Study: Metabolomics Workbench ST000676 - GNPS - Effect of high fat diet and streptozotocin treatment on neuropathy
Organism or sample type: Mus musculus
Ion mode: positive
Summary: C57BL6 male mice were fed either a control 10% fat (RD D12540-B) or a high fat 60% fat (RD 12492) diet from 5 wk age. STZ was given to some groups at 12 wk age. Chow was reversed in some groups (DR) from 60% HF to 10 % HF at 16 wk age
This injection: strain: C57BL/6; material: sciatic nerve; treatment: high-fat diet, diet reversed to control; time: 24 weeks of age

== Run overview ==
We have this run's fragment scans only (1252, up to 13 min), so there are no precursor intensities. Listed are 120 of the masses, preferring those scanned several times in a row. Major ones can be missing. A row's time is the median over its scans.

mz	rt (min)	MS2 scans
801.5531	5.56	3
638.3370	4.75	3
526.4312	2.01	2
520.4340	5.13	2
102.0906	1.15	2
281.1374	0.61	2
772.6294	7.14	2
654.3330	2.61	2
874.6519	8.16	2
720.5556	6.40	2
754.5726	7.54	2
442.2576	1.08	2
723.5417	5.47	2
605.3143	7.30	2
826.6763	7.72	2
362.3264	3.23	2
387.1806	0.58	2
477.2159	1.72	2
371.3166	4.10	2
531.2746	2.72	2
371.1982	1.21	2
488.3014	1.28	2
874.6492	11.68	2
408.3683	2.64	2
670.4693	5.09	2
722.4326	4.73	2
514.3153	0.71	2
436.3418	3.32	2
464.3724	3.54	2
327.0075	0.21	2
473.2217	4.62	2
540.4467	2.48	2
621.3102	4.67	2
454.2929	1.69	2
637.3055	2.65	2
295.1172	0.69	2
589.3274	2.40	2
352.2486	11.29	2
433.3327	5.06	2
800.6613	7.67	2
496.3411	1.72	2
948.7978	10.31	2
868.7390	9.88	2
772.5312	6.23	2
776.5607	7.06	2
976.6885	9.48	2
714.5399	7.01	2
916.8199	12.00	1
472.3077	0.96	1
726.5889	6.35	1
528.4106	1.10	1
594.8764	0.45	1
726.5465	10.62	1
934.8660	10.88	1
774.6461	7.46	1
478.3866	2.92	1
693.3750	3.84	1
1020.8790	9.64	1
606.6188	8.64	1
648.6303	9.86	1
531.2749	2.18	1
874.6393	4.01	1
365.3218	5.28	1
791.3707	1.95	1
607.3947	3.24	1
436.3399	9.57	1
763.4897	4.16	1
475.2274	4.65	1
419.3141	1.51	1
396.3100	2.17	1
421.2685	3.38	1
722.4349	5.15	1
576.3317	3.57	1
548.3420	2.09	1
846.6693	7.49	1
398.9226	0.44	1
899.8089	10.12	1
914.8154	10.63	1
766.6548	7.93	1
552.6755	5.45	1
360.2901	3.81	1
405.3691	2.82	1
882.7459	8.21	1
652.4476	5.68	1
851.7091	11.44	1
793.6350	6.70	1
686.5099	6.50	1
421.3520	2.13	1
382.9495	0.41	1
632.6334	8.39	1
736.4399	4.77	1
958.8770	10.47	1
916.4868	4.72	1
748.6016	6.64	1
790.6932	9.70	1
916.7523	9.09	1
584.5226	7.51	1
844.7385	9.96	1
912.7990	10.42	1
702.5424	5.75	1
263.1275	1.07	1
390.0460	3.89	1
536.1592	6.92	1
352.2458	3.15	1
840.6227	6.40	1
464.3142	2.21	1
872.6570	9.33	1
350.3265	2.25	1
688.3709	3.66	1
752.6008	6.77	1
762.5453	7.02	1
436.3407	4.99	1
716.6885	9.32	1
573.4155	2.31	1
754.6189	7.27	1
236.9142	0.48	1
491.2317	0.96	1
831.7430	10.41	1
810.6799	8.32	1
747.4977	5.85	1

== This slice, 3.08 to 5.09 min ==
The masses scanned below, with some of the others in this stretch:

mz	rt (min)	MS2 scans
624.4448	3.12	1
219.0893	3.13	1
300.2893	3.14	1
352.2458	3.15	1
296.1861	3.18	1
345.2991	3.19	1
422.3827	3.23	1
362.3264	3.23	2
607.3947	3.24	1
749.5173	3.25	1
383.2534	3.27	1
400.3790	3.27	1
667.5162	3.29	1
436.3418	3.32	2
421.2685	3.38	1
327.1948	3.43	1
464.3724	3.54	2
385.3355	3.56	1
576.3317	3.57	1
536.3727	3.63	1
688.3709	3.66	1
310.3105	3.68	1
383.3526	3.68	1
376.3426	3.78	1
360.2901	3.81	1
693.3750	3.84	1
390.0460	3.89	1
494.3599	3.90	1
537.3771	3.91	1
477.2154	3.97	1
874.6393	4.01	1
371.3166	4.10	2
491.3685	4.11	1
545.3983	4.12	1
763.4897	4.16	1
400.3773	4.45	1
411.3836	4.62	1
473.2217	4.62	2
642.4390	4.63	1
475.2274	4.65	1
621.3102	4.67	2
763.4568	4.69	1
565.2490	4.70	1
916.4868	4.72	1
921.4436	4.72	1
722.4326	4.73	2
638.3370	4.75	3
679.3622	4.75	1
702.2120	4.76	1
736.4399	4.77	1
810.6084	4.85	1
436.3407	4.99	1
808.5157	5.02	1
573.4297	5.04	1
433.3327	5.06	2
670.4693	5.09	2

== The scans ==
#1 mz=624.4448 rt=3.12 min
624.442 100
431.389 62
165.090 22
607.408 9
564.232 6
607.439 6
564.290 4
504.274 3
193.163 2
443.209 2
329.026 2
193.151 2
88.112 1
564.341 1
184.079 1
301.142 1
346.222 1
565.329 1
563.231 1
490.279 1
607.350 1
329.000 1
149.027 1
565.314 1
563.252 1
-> Assigned product ions: 431.389 C29H51O2+, 165.090 C10H13O2+. C35H62NO8+; most likely C35H58O8 as [M+NH4]+. No structure assigned. Confidence 0.96.
Chance of each structure for C35H58O8 [M+NH4]+: Cc1c(C)c2c(c(C)c1OC1OC(C(=O)O)C(O)C(O)C1O)CCC(C)(CCCC(C)CCCC(C)CCCC(C)C)O2 (in silico): 0.23 | something else: 0.77

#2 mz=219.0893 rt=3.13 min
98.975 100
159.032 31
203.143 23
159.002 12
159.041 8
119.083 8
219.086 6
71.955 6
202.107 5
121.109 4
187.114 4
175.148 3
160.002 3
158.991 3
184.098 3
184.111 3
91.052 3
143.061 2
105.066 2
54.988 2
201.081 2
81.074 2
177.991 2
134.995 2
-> Reads as metal adduct ion. Confidence 0.71.

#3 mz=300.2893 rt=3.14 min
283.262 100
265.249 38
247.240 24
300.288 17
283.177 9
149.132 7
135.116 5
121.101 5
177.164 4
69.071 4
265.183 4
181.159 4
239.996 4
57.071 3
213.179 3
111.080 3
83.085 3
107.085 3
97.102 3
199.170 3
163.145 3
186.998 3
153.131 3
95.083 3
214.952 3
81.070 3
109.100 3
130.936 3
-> Composition C18H38NO2+; not identified further. Confidence 1.00.

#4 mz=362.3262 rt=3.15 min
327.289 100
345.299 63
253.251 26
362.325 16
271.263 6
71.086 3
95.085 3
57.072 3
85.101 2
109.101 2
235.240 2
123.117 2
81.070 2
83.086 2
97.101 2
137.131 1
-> Neutral losses: NH3 to 345.299, H2O + NH3 to 327.289. Likely the lipid MG 17:0 (C20H40O4, [M+NH4]+). Confidence 0.83.

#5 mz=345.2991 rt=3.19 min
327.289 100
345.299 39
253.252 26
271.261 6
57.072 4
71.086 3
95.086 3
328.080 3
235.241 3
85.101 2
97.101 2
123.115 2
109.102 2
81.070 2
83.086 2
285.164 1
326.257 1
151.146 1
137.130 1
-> Appears at about the same time as scan 4, and together they fit one molecule, C20H40O4, as [M+NH4]+ there and [M+H]+ here. The ion is then C20H41O4+.

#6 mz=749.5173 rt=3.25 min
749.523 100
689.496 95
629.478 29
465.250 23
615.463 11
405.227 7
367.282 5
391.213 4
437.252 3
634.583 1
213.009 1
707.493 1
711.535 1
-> Neutral losses: C2H4O2 to 689.496. Candidate ion formulas, none certain: C43H73O10+ 0.22.

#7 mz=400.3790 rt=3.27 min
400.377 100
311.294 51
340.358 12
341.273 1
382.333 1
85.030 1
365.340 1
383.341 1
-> Composition C24H50NO3+; not identified further. Confidence 0.99.

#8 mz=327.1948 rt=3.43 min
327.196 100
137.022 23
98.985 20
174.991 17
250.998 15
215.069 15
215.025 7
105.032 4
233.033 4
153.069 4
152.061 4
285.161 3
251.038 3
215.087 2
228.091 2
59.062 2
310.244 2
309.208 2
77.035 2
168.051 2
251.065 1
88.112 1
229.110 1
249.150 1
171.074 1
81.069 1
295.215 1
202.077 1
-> Likely calcium adduct ion: CaC15H31N2O3+. Confidence 0.51.

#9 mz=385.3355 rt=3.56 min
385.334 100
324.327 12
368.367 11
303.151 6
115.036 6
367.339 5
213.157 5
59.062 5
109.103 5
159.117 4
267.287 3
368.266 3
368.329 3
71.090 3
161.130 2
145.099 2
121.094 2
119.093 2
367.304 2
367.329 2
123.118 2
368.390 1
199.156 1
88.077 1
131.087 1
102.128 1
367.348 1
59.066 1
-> Small ions: 159.117 C12H15+, 102.128 C6H16N+.

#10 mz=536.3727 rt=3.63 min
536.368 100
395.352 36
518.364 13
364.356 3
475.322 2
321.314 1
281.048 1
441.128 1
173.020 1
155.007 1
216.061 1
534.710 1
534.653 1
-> Composition C27H55NO7P+; not identified further. Confidence 0.99. Class: Glycerophospholipids.

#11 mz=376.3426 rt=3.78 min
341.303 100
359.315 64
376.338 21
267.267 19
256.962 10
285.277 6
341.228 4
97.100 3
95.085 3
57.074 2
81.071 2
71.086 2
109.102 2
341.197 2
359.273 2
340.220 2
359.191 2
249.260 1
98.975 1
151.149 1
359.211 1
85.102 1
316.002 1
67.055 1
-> Peaks explained: 359.315 C21H43O4+, 341.303 C21H41O3+, 285.277 C18H37O2+, 267.267 C18H35O+. C21H46NO4+; most likely C21H42O4 as [M+NH4]+. No structure assigned. Confidence 0.99. Class: Glycerolipids.

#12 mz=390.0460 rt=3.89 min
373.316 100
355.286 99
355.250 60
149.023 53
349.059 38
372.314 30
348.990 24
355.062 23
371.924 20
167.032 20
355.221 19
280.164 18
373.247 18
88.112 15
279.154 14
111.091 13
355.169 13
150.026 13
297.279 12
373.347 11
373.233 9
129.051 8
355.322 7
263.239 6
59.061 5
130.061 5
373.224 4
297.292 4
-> Small ions: 111.091 C6H11N2+, 88.112 C5H14N+, 59.061 C2H7N2+.

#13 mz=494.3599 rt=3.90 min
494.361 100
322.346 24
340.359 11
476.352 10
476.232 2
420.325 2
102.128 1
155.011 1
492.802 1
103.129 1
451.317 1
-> Assigned ions: 476.352 C25H51NO5P+, 420.325 C22H47NO4P+, 340.359 C22H46NO+, 322.346 C22H44N+. Lipid LPE O-20:1 (C25H52NO6P, [M+H]+); chains and positions are not fixed. Confidence 0.91.

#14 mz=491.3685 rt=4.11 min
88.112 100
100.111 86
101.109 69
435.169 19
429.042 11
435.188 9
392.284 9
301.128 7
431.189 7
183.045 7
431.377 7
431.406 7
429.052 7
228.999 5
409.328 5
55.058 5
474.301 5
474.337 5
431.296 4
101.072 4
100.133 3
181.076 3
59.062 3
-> Small ions: 100.111 C6H14N+, 88.112 C5H14N+.

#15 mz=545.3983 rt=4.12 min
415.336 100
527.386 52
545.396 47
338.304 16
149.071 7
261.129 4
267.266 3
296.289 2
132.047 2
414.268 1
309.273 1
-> C29H57N2O5S+; most likely C29H56N2O5S as [M+H]+. No structure assigned. Confidence 0.94.
Chance of each structure for C29H56N2O5S [M+H]+: CCCCCCCCCCCCCCCCCC(=O)SCCNC(=O)CCNC(=O)C(O)C(C)(C)CO (in silico): 0.17 | something else: 0.83

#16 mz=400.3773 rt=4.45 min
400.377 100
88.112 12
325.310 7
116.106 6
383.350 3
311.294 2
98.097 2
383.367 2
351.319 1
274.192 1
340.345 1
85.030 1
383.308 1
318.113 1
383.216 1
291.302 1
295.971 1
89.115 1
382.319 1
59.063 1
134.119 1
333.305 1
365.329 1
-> C24H50NO3+; most likely C24H49NO3 as [M+H]+. No structure assigned. Confidence 0.94. Class: Fatty Acyls.
Chance of each structure for C24H49NO3 [M+H]+: N,N-bis(2-hydroxypropyl)octadecanamide, CCCCCCCCCCCCCCCCCC(=O)N(CC(C)O)CC(C)O: 0.06 | N,N-bis(3-hydroxypropyl)octadecanamide, CCCCCCCCCCCCCCCCCC(=O)N(CCCO)CCCO: 0.04 | something else: 0.90

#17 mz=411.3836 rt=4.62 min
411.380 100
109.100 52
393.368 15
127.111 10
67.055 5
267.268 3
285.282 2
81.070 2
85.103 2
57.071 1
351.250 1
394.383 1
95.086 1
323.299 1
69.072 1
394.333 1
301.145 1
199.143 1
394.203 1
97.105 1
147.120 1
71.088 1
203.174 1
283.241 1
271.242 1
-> Composition C26H51O3+; not identified further. Confidence 1.00. Class: Fatty Acyls.

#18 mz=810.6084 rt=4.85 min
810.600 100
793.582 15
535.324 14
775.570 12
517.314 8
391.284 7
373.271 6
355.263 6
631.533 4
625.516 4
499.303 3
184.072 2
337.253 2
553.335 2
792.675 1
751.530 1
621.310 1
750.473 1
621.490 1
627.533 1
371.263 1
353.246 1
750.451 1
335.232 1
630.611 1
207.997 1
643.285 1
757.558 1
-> Neutral losses: NH3 to 793.582, H2O + NH3 to 775.570.

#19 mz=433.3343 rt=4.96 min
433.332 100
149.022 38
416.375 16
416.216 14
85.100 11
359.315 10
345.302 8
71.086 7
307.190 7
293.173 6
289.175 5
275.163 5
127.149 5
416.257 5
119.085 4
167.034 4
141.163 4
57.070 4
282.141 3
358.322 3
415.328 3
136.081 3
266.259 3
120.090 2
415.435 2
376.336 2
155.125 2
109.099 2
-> Assigned product ions: 345.302 C20H41O4+, 149.022 C8H5O3+, 85.100 C6H13+. C27H45O4+; most likely C27H44O4 as [M+H]+. No structure assigned. Confidence 0.94. Class: Benzene and substituted derivatives.
Chance of each structure for C27H44O4 [M+H]+: 2-O-decyl 1-O-nonyl benzene-1,2-dicarboxylate, CCCCCCCCCCOC(=O)c1ccccc1C(=O)OCCCCCCCCC: 0.14 | something else: 0.86

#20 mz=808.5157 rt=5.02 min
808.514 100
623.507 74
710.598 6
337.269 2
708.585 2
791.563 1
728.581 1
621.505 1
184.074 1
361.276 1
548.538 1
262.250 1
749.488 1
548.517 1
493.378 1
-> Lipid: PS 38:6 (C44H74NO10P, [M+H]+).

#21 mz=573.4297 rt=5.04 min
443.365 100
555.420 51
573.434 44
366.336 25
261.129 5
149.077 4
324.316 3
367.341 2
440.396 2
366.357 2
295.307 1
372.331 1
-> C31H61N2O5S+; most likely C31H60N2O5S as [M+H]+. No structure assigned. Confidence 0.95. Class: Fatty Acyls.
Chance of each structure for C31H60N2O5S [M+H]+: CCCCCCCCCCCCCCCCCCCC(=O)SCCNC(=O)CCNC(=O)C(O)C(C)(C)CO (in silico): 0.21 | something else: 0.79

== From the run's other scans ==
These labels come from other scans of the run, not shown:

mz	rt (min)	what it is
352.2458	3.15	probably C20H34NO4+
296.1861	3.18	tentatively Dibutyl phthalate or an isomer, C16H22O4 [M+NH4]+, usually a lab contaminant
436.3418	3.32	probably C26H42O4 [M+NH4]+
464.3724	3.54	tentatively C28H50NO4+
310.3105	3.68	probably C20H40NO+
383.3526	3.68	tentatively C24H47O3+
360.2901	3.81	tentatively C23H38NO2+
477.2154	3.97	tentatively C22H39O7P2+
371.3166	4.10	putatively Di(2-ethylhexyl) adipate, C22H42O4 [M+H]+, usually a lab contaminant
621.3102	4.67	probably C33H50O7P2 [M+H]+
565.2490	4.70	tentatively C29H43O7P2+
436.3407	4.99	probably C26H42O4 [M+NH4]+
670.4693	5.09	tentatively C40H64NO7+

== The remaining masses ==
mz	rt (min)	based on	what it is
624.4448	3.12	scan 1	probably C35H58O8 [M+NH4]+
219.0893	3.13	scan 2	probably a metal adduct ion
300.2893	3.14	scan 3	C18H38NO2+
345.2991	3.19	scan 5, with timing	probably [M+H]+ of the molecule that gives 362.3264 (likely MG 17:0)
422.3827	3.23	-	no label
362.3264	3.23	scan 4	likely MG 17:0, C20H40O4 [M+NH4]+
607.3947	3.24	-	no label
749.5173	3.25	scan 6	no label
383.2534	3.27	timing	probably [M+K]+ of the molecule that gives 362.3264 (likely MG 17:0)
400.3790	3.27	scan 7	C24H50NO3+
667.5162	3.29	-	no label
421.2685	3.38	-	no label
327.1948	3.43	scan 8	probably a calcium adduct ion
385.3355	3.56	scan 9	no label
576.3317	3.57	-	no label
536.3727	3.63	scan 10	C27H55NO7P+
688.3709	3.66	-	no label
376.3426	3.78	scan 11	probably C21H42O4 [M+NH4]+
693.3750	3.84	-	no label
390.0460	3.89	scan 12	no label
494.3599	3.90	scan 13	LPE O-20:1, C25H52NO6P [M+H]+
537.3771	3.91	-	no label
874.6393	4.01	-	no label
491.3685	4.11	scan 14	no label
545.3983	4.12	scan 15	probably C29H56N2O5S [M+H]+
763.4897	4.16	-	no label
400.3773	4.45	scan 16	probably C24H49NO3 [M+H]+
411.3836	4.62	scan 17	C26H51O3+
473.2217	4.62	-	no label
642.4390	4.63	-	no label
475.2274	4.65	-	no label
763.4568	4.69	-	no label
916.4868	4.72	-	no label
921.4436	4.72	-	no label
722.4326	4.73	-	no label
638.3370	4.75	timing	probably [M+NH4]+ of the molecule that gives 621.3102 (C33H50O7P2)
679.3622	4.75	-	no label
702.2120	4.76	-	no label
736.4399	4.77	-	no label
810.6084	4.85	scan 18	no label
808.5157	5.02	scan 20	PS 38:6, C44H74NO10P [M+H]+
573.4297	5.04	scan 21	probably C31H60N2O5S [M+H]+
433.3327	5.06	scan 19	probably C27H44O4 [M+H]+

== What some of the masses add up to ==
- At 3.23 min, 3 masses probably come from one molecule, likely MG 17:0 (C20H40O4): 362.3264 [M+NH4]+, 345.2991 [M+H]+ and 383.2534 [M+K]+.
- At 4.67 min, 2 masses probably come from one molecule, C33H50O7P2: 621.3102 [M+H]+ and 638.3370 [M+NH4]+.